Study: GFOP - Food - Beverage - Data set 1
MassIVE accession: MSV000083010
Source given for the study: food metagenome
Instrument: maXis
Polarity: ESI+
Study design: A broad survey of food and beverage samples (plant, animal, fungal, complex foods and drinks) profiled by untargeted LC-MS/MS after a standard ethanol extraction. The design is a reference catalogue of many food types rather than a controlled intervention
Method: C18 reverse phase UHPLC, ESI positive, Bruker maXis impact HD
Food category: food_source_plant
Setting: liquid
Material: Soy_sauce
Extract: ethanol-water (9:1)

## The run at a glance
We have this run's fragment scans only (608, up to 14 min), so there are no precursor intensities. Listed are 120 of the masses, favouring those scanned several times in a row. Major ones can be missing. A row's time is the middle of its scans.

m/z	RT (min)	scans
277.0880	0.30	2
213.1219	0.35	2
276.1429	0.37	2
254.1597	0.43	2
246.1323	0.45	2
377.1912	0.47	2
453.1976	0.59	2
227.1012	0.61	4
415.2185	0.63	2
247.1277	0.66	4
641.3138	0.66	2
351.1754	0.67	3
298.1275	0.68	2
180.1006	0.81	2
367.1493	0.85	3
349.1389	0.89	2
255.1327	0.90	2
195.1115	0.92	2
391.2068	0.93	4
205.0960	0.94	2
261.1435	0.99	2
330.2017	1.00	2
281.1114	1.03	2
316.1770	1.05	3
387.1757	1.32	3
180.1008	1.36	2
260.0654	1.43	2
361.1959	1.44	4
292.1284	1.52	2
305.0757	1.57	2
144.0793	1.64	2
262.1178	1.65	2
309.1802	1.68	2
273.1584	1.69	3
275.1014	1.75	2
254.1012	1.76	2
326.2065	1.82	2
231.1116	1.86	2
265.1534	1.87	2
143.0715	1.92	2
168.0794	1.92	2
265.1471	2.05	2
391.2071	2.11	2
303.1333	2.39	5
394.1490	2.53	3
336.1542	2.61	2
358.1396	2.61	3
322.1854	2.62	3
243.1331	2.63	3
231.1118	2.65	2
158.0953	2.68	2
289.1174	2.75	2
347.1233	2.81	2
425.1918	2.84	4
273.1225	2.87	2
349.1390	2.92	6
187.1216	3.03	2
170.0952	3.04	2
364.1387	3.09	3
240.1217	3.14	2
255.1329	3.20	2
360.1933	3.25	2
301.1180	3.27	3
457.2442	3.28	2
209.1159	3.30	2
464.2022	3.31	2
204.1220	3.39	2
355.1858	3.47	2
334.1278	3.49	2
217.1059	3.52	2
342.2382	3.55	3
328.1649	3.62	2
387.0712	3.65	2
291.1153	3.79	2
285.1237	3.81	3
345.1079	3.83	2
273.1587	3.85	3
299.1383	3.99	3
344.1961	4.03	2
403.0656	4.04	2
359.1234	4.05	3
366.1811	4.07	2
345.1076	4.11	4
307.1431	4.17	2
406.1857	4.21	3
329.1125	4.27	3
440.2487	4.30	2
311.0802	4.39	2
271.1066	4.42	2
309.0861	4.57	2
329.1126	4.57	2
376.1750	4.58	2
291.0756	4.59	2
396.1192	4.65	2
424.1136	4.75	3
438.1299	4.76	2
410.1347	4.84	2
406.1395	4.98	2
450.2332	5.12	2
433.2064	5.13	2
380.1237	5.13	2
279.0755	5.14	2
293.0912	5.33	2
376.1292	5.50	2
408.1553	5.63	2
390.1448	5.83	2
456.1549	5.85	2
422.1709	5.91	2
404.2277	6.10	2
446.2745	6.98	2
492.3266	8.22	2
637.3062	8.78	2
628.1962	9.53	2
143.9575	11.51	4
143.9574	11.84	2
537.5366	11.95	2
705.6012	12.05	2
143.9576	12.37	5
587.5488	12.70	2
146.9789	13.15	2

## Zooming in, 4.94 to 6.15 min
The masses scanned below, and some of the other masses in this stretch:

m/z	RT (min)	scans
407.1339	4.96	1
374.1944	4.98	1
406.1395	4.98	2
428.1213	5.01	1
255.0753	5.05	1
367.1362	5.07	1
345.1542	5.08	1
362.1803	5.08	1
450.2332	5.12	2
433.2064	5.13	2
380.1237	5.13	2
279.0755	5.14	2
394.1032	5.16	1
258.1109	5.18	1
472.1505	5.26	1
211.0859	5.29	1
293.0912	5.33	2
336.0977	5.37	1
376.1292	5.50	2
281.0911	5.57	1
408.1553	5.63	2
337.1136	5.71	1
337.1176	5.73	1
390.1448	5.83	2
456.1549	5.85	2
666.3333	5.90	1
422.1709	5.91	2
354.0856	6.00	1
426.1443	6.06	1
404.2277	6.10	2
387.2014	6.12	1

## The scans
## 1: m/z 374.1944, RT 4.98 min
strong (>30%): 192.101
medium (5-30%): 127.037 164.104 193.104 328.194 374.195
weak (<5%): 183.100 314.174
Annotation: Composition C21H28NO5+; not identified further. A better scan would help confirm this.
Annotated peaks:
  127.037: C6H7O3+
  183.100: C10H15O3+
  192.101: C11H14NO2+
  314.174: C19H24NO3+
  374.195: C21H28NO5+ precursor

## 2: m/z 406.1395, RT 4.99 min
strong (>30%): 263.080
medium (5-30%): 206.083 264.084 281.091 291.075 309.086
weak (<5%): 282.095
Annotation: C22H20N3O5+; most likely C22H19N3O5 as [M+H]+. No structure assigned.
Candidates for C22H19N3O5 [M+H]+, with the chance of each:
  21% O=C(O)C1CCCN1C(=O)c1cc2c([nH]c3ccccc32)c(-c2ccc(CO)o2)n1 (in silico)
  79% something else
Annotated peaks:
  263.080: C16H11N2O2+
  281.091: C16H13N2O3+
  291.075: C17H11N2O3+

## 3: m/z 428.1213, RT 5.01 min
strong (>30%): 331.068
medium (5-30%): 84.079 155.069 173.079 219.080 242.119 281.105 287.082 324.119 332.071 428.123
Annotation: Appears at about the same time as scan 2, and the two masses fit one molecule, C22H19N3O5, as [M+H]+ there and [M+Na]+ here. The ion is then C22H19N3NaO5+.
Annotated peaks:
  84.079: C5H10N+
  155.069: C8H11O3+
  173.079: C8H13O4+
  219.080: C16H11O+
  281.105: C20H13N2+

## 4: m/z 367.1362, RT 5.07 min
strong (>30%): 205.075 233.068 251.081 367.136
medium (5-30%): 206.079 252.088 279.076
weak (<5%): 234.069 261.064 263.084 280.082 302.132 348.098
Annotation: Composition C16H24NaO8+; not identified further. Another ion of the same compound would help confirm this.

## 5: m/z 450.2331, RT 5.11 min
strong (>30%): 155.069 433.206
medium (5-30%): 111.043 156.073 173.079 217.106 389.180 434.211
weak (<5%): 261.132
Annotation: Likely 1,4,7,14,17,20-hexaoxacyclohexacosane-8,13,21,26-tetrone, O=C1CCCCC(=O)OCCOCCOC(=O)CCCCC(=O)OCCOCCO1 (C20H32O10, [M+NH4]+). Likely class: Carboxylic acids and derivatives.
Candidates for C20H32O10 [M+NH4]+, with the chance of each:
  74% 1,4,7,14,17,20-hexaoxacyclohexacosane-8,13,21,26-tetrone, O=C1CCCCC(=O)OCCOCCOC(=O)CCCCC(=O)OCCOCCO1
  26% something else
Annotated peaks:
  111.043: C6H7O2+
  155.069: C8H11O3+
  173.079: C8H13O4+
  217.106: C10H17O5+
  261.132: C12H21O6+
  389.180: C18H29O9+
  433.206: C20H33O10+

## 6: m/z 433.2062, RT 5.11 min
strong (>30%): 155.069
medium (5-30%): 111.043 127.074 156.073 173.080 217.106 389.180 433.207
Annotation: Appears at about the same time as scan 5, and together they fit one molecule, C20H32O10, as [M+NH4]+ there and [M+H]+ here. [M+H]+ of C20H32O10; best candidate, uncertain: 1,4,7,14,17,20-hexaoxacyclohexacosane-8,13,21,26-tetrone, O=C1CCCCC(=O)OCCOCCOC(=O)CCCCC(=O)OCCOCCO1. Likely class: Carboxylic acids and derivatives.
Candidates for C20H32O10 [M+H]+, with the chance of each:
  67% 1,4,7,14,17,20-hexaoxacyclohexacosane-8,13,21,26-tetrone, O=C1CCCCC(=O)OCCOCCOC(=O)CCCCC(=O)OCCOCCO1
  33% something else
Annotated peaks:
  111.043: C6H7O2+
  127.074: C7H11O2+
  155.069: C8H11O3+
  173.080: C8H13O4+
  217.106: C10H17O5+
  389.180: C18H29O9+
  433.207: C20H33O10+ precursor

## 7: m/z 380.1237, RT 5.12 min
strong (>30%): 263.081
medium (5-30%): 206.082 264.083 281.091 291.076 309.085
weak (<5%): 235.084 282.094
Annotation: C20H18N3O5+; most likely C20H17N3O5 as [M+H]+. No structure assigned.
Candidates for C20H17N3O5 [M+H]+, with the chance of each:
  20% CC(NC(=O)c1cc2c([nH]c3ccccc32)c(-c2ccc(CO)o2)n1)C(=O)O (in silico)
  80% something else
Annotated peaks:
  235.084: C15H11N2O+
  263.081: C16H11N2O2+
  281.091: C16H13N2O3+
  291.076: C17H11N2O3+
  309.085: C17H13N2O4+

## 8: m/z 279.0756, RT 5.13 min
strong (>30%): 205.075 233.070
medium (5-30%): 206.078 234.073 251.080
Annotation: Composition C16H11N2O3+; not identified further.
Annotated peaks:
  205.075: C14H9N2+
  233.070: C15H9N2O+
  251.080: C15H11N2O2+

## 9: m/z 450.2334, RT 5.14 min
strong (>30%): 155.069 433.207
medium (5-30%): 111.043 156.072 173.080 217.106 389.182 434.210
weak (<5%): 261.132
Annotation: Likely 1,4,7,14,17,20-hexaoxacyclohexacosane-8,13,21,26-tetrone, O=C1CCCCC(=O)OCCOCCOC(=O)CCCCC(=O)OCCOCCO1 (C20H32O10, [M+NH4]+). Likely class: Carboxylic acids and derivatives.
Candidates for C20H32O10 [M+NH4]+, with the chance of each:
  74% 1,4,7,14,17,20-hexaoxacyclohexacosane-8,13,21,26-tetrone, O=C1CCCCC(=O)OCCOCCOC(=O)CCCCC(=O)OCCOCCO1
  26% something else
Annotated peaks:
  111.043: C6H7O2+
  155.069: C8H11O3+
  173.080: C8H13O4+
  217.106: C10H17O5+
  261.132: C12H21O6+

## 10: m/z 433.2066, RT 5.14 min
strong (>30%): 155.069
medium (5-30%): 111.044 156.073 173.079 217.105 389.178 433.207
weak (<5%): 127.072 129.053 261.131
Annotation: Comes out with scan 5, and the two masses fit one molecule, C20H32O10, as [M+NH4]+ there and [M+H]+ here. [M+H]+ of C20H32O10; best candidate, uncertain: 1,4,7,14,17,20-hexaoxacyclohexacosane-8,13,21,26-tetrone, O=C1CCCCC(=O)OCCOCCOC(=O)CCCCC(=O)OCCOCCO1. Likely class: Carboxylic acids and derivatives.
Candidates for C20H32O10 [M+H]+, with the chance of each:
  66% 1,4,7,14,17,20-hexaoxacyclohexacosane-8,13,21,26-tetrone, O=C1CCCCC(=O)OCCOCCOC(=O)CCCCC(=O)OCCOCCO1
  34% something else
Annotated peaks:
  111.044: C6H7O2+
  129.053: C6H9O3+
  155.069: C8H11O3+
  173.079: C8H13O4+
  217.105: C10H17O5+
  261.131: C12H21O6+
  389.178: C18H29O9+
  433.207: C20H33O10+ precursor

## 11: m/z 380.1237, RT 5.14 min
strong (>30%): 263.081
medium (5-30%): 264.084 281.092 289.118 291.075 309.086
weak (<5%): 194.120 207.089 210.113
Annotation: C20H18N3O5+; most likely C20H17N3O5 as [M+H]+. No structure assigned.
Candidates for C20H17N3O5 [M+H]+, with the chance of each:
  20% CC(NC(=O)c1cc2c([nH]c3ccccc32)c(-c2ccc(CO)o2)n1)C(=O)O (in silico)
  80% something else
Annotated peaks:
  207.089: C14H11N2+
  263.081: C16H11N2O2+
  281.092: C19H11N3+•
  291.075: C17H11N2O3+
  309.086: C17H13N2O4+

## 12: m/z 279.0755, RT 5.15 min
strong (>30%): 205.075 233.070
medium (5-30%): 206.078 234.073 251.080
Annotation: C16H11N2O3+; most likely C16H10N2O3 as [M+H]+. No structure assigned.
Candidates for C16H10N2O3 [M+H]+, with the chance of each:
  17% 1-(furan-3-yl)-9H-pyrido[3,4-b]indole-3-carboxylic acid, O=C(O)c1cc2c([nH]c3ccccc32)c(-c2ccoc2)n1
  15% Dehydroxymethylflazine, O=C(O)c1cc2c([nH]c3ccccc32)c(-c2ccco2)n1
  68% something else
Annotated peaks:
  205.075: C14H9N2+
  233.070: C15H9N2O+
  251.080: C15H11N2O2+

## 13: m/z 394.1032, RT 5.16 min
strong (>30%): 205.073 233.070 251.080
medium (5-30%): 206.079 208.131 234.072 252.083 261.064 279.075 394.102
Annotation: Formula candidates: C15H19F3N3O4S+ 0.46. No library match.

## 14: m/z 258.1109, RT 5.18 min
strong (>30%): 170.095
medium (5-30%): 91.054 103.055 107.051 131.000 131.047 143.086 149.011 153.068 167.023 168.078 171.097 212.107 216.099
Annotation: C15H16NO3+; most likely C15H15NO3 as [M+H]+. No structure assigned.
Annotated peaks:
  91.054: C7H7+
  103.055: C8H7+
  131.047: C9H7O+
  153.068: C12H9+
  168.078: C9H12O3+•
  170.095: C12H12N+
  216.099: C13H14NO2+

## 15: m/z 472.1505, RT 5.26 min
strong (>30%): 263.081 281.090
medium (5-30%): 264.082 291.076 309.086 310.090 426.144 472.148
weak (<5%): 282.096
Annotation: C26H22N3O6+; most likely C26H21N3O6 as [M+H]+. No structure assigned.
Candidates for C26H21N3O6 [M+H]+, with the chance of each:
  21% O=C(NC(Cc1ccc(O)cc1)C(=O)O)c1cc2c([nH]c3ccccc32)c(-c2ccc(CO)o2)n1 (in silico)
  79% something else
Annotated peaks:
  263.081: C16H11N2O2+
  281.090: C16H13N2O3+
  309.086: C17H13N2O4+
  426.144: C25H20N3O4+
  472.148: C26H22N3O6+ precursor

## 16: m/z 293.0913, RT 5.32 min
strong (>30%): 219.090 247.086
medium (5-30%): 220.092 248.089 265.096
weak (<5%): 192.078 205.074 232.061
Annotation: C17H13N2O3+; most likely C17H12N2O3 as [M+H]+. No structure assigned.
Candidates for C17H12N2O3 [M+H]+, with the chance of each:
  17% Cc1ccc(-c2nc(C(=O)O)cc3c2[nH]c2ccccc23)o1 (in silico)
  6% O=C(O)Cc1c2ccccc2n2c1[nH]c(=O)c1ccccc12
  77% something else
Annotated peaks:
  192.078: C14H10N+
  205.074: C14H9N2+
  219.090: C15H11N2+
  247.086: C16H11N2O+
  265.096: C16H13N2O2+

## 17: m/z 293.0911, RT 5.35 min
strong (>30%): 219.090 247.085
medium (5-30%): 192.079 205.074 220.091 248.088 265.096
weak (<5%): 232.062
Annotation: C17H13N2O3+; most likely C17H12N2O3 as [M+H]+. No structure assigned.
Candidates for C17H12N2O3 [M+H]+, with the chance of each:
  17% Cc1ccc(-c2nc(C(=O)O)cc3c2[nH]c2ccccc23)o1 (in silico)
  6% O=C(O)Cc1c2ccccc2n2c1[nH]c(=O)c1ccccc12
  77% something else
Annotated peaks:
  192.079: C14H10N+
  205.074: C14H9N2+
  219.090: C15H11N2+
  247.085: C16H11N2O+
  265.096: C16H13N2O2+

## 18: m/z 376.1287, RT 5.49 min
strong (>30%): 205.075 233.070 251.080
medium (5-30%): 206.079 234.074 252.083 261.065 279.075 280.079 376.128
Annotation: Best ion formula, uncertain: C21H18N3O4+.
Candidates for C21H17N3O4 [M+H]+, with the chance of each:
  14% O=C(O)C1CCCN1C(=O)c1cc2c([nH]c3ccccc32)c(-c2ccoc2)n1 (in silico)
  86% something else
Annotated peaks:
  205.075: C14H9N2+
  233.070: C15H9N2O+
  251.080: C15H11N2O2+
  261.065: C16H9N2O2+
  279.075: C16H11N2O3+
  376.128: C21H18N3O4+ precursor

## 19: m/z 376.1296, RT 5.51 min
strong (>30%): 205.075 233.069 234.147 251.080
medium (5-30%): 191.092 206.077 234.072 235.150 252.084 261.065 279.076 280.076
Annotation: Best ion formula, uncertain: C21H18N3O4+.
Candidates for C21H17N3O4 [M+H]+, with the chance of each:
  14% O=C(O)C1CCCN1C(=O)c1cc2c([nH]c3ccccc32)c(-c2ccoc2)n1 (in silico)
  86% something else
Annotated peaks:
  205.075: C14H9N2+
  233.069: C15H9N2O+
  251.080: C15H11N2O2+
  261.065: C16H9N2O2+

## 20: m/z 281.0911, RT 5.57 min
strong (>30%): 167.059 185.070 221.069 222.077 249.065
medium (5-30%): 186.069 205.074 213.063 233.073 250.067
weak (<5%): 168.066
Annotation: Best ion formula, uncertain: C16H13N2O3+.
Annotated peaks:
  167.059: C11H7N2+
  185.070: C11H9N2O+
  205.074: C14H9N2+
  213.063: C12H9N2O2+
  221.069: C14H9N2O+
  222.077: C14H10N2O+•
  249.065: C15H9N2O2+

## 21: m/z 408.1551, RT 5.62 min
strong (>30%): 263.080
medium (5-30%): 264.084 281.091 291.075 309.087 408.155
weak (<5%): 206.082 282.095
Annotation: C22H22N3O5+; most likely C22H21N3O5 as [M+H]+. No structure assigned.
Candidates for C22H21N3O5 [M+H]+, with the chance of each:
  23% CC(C)C(NC(=O)c1cc2c([nH]c3ccccc32)c(-c2ccc(CO)o2)n1)C(=O)O (in silico)
  77% something else
Annotated peaks:
  263.080: C16H11N2O2+
  281.091: C16H13N2O3+
  291.075: C17H11N2O3+
  309.087: C20H11N3O+•
  408.155: C22H22N3O5+ precursor

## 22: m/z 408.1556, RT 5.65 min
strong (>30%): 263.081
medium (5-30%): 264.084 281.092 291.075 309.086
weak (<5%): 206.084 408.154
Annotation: C22H22N3O5+; most likely C22H21N3O5 as [M+H]+. No structure assigned. A better scan would help confirm this.
Candidates for C22H21N3O5 [M+H]+, with the chance of each:
  21% CC(C)C(NC(=O)c1cc2c([nH]c3ccccc32)c(-c2ccc(CO)o2)n1)C(=O)O (in silico)
  79% something else
Annotated peaks:
  263.081: C16H11N2O2+
  281.092: C16H13N2O3+
  291.075: C17H11N2O3+
  309.086: C17H13N2O4+
  408.154: C22H22N3O5+ precursor

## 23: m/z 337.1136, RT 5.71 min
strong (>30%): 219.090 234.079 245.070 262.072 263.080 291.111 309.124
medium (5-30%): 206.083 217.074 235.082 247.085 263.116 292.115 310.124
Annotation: Likely metal adduct ion.

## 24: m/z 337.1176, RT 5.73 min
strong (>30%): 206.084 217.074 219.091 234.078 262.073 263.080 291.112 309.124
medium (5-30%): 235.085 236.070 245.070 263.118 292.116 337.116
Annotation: C19H17N2O4+; most likely C19H16N2O4 as [M+H]+. No structure assigned.
Candidates for C19H16N2O4 [M+H]+, with the chance of each:
  12% CCOCc1ccc(-c2nc(C(=O)O)cc3c2[nH]c2ccccc23)o1 (in silico)
  88% something else
Annotated peaks:
  206.084: C14H10N2+•
  217.074: C15H9N2+
  219.091: C15H11N2+
  234.078: C15H10N2O+•
  235.085: C15H11N2O+
  236.070: C15H10NO2+
  245.070: C16H9N2O+
  262.073: C16H10N2O2+•
  263.080: C16H11N2O2+
  263.118: C17H15N2O+
  291.112: C18H15N2O2+
  337.116: C19H17N2O4+ precursor

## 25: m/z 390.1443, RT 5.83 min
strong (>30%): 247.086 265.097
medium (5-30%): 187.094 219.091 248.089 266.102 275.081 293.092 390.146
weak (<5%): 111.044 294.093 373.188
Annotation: Formula candidates: C22H20N3O4+ 0.10. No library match.

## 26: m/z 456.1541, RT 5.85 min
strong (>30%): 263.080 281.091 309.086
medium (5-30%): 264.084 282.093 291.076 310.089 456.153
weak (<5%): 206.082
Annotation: C26H22N3O5+; most likely C26H21N3O5 as [M+H]+. No structure assigned.
Candidates for C26H21N3O5 [M+H]+, with the chance of each:
  21% O=C(NC(Cc1ccccc1)C(=O)O)c1cc2c([nH]c3ccccc32)c(-c2ccc(CO)o2)n1 (in silico)
  79% something else
Annotated peaks:
  263.080: C16H11N2O2+
  281.091: C16H13N2O3+
  309.086: C17H13N2O4+
  456.153: C26H22N3O5+ precursor

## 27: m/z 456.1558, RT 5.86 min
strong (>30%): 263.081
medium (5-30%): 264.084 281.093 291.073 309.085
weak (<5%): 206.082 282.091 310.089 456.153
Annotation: C26H22N3O5+; most likely C26H21N3O5 as [M+H]+. No structure assigned.
Candidates for C26H21N3O5 [M+H]+, with the chance of each:
  21% O=C(NC(Cc1ccccc1)C(=O)O)c1cc2c([nH]c3ccccc32)c(-c2ccc(CO)o2)n1 (in silico)
  79% something else
Annotated peaks:
  263.081: C16H11N2O2+
  291.073: C17H11N2O3+
  309.085: C17H13N2O4+
  456.153: C26H22N3O5+ precursor

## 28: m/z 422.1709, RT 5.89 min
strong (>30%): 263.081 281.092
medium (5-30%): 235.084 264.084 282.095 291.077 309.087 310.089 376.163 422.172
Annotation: C23H24N3O5+; most likely C23H23N3O5 as [M+H]+. No structure assigned. Likely class: Harmala alkaloids.
Candidates for C23H23N3O5 [M+H]+, with the chance of each:
  11% CC(C)CC(NC(=O)c1cc2c([nH]c3ccccc32)c(-c2ccc(CO)o2)n1)C(=O)O (in silico)
  8% CCC(C)C(NC(=O)c1cc2c([nH]c3ccccc32)c(-c2ccc(CO)o2)n1)C(=O)O (in silico)
  81% something else
Annotated peaks:
  235.084: C15H11N2O+
  263.081: C16H11N2O2+
  281.092: C21H13O+
  376.163: C22H22N3O3+
  422.172: C23H24N3O5+ precursor

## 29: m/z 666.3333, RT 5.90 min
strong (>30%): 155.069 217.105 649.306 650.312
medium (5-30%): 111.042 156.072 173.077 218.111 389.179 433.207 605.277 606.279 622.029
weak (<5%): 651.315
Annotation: C30H52NO15+; most likely C30H48O15 as [M+NH4]+. No structure assigned. Likely class: Carboxylic acids and derivatives.
Candidates for C30H48O15 [M+NH4]+, with the chance of each:
  21% O=C1CCCCC(=O)OCCOCCOC(=O)CCCCC(=O)OCCOCCOC(=O)CCCCC(=O)OCCOCCO1 (in silico)
  79% something else
Annotated peaks:
  155.069: C8H11O3+
  217.105: C10H17O5+
  389.179: C18H29O9+
  605.277: C28H45O14+

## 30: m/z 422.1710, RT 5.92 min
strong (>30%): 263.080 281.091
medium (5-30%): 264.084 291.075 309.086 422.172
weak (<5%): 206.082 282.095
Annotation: C23H24N3O5+; most likely C23H23N3O5 as [M+H]+. No structure assigned.
Candidates for C23H23N3O5 [M+H]+, with the chance of each:
  11% CC(C)CC(NC(=O)c1cc2c([nH]c3ccccc32)c(-c2ccc(CO)o2)n1)C(=O)O (in silico)
  8% CCC(C)C(NC(=O)c1cc2c([nH]c3ccccc32)c(-c2ccc(CO)o2)n1)C(=O)O (in silico)
  81% something else
Annotated peaks:
  263.080: C16H11N2O2+
  281.091: C16H13N2O3+
  291.075: C17H11N2O3+
  309.086: C17H13N2O4+
  422.172: C23H24N3O5+ precursor

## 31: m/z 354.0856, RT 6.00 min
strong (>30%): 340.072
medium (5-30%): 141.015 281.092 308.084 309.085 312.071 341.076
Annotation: Formula candidates: C16H15F3N3OS+ 0.89. Top candidate: [M+H]+ of C16H14F3N3OS. Assuming C16H15F3N3OS+: peaks explained: 340.072 C15H13F3N3OS+, 281.092 C14H15F2N2S+, 141.015 C7H6FS+. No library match.

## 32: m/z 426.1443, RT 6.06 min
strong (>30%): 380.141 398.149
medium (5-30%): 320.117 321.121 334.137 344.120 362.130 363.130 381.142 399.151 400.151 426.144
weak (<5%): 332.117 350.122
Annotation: Neutral losses: CO to 398.149. Formula candidates: C22H24N3O4S+ 0.12. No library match.

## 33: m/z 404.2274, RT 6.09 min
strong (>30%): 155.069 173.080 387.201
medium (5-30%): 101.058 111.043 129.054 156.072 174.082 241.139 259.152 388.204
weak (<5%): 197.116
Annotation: C19H34NO8+; most likely C19H30O8 as [M+NH4]+. No structure assigned. Likely class: Carboxylic acids and derivatives.
Candidates for C19H30O8 [M+NH4]+, with the chance of each:
  43% CC1(C)COC(=O)CCCCC(=O)OCCOC(=O)CCCCC(=O)OC1
  57% something else
Annotated peaks:
  101.058: C5H9O2+
  111.043: C6H7O2+
  129.054: C6H9O3+
  155.069: C8H11O3+
  173.080: C8H13O4+
  197.116: C11H17O3+
  259.152: C13H23O5+
  387.201: C19H31O8+

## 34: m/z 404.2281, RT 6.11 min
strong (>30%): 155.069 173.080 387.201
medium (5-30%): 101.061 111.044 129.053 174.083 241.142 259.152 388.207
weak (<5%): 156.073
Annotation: Tentatively CC1(C)COC(=O)CCCCC(=O)OCCOC(=O)CCCCC(=O)OC1 or a related isomer (C19H30O8, [M+NH4]+). Likely class: Carboxylic acids and derivatives.
Candidates for C19H30O8 [M+NH4]+, with the chance of each:
  43% CC1(C)COC(=O)CCCCC(=O)OCCOC(=O)CCCCC(=O)OC1
  57% something else
Annotated peaks:
  111.044: C6H7O2+
  129.053: C6H9O3+
  155.069: C8H11O3+
  173.080: C8H13O4+
  241.142: C13H21O4+
  259.152: C13H23O5+
  387.201: C19H31O8+

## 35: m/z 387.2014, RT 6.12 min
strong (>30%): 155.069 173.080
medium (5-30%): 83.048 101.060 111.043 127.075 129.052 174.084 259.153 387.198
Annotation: Comes out with scan 34, and together they fit one molecule, C19H30O8, as [M+NH4]+ there and [M+H]+ here. [M+H]+ of C19H30O8; best candidate, uncertain: CC1(C)COC(=O)CCCCC(=O)OCCOC(=O)CCCCC(=O)OC1. Likely class: Carboxylic acids and derivatives.
Candidates for C19H30O8 [M+H]+, with the chance of each:
  67% CC1(C)COC(=O)CCCCC(=O)OCCOC(=O)CCCCC(=O)OC1
  33% something else
Annotated peaks:
  83.048: C5H7O+
  111.043: C6H7O2+
  127.075: C7H11O2+
  155.069: C8H11O3+
  173.080: C8H13O4+
  259.153: C13H23O5+
  387.198: C19H31O8+ precursor

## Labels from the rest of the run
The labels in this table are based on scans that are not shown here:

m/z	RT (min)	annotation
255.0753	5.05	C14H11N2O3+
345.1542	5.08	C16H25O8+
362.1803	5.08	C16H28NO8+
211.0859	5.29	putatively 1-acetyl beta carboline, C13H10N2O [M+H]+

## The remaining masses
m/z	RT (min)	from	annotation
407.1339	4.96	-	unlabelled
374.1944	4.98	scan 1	probably C21H28NO5+
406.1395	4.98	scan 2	probably C22H19N3O5 [M+H]+
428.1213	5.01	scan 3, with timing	probably [M+Na]+ of the molecule that gives 406.1395 (C22H19N3O5)
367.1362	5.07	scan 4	probably C16H24NaO8+
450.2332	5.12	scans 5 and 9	likely 1,4,7,14,17,20-hexaoxacyclohexacosane-8,13,21,26-tetrone, C20H32O10 [M+NH4]+, usually a lab contaminant
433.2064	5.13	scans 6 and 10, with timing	probably [M+H]+ of the molecule that gives 450.2332 (C20H32O10), usually a lab contaminant
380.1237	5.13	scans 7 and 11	probably C20H17N3O5 [M+H]+
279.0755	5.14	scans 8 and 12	probably C16H10N2O3 [M+H]+
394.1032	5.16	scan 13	unlabelled
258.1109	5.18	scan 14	probably C15H15NO3 [M+H]+
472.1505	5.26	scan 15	probably C26H21N3O6 [M+H]+
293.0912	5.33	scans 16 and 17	probably C17H12N2O3 [M+H]+
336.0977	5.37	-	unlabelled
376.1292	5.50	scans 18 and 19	tentatively C21H18N3O4+
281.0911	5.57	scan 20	tentatively C16H13N2O3+
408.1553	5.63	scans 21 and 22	probably C22H21N3O5 [M+H]+
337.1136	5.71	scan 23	probably a metal adduct ion
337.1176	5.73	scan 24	probably C19H16N2O4 [M+H]+
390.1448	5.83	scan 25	unlabelled
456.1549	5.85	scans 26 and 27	probably C26H21N3O5 [M+H]+
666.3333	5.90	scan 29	probably C30H48O15 [M+NH4]+
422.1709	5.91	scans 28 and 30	probably C23H23N3O5 [M+H]+
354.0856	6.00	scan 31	unlabelled
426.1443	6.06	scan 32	unlabelled
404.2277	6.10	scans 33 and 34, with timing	probably [M+NH4]+ of the molecule that gives 387.2014 (tentatively CC1(C)COC(=O)CCCCC(=O)OCCOC(=O)CCCCC(=O)OC1), usually a lab contaminant
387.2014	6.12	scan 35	tentatively CC1(C)COC(=O)CCCCC(=O)OCCOC(=O)CCCCC(=O)OC1, C19H30O8 [M+H]+, usually a lab contaminant

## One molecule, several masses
- At 4.98 min, 2 masses probably come from one molecule, C22H19N3O5: 406.1395 [M+H]+ and 428.1213 [M+Na]+.
- At 5.12 min, 2 masses probably come from one molecule, likely 1,4,7,14,17,20-hexaoxacyclohexacosane-8,13,21,26-tetrone (C20H32O10), usually a lab contaminant: 450.2332 [M+NH4]+ and 433.2064 [M+H]+.
- At 6.12 min, 2 masses probably come from one molecule, tentatively CC1(C)COC(=O)CCCCC(=O)OCCOC(=O)CCCCC(=O)OC1 (C19H30O8), usually a lab contaminant: 387.2014 [M+H]+ and 404.2277 [M+NH4]+.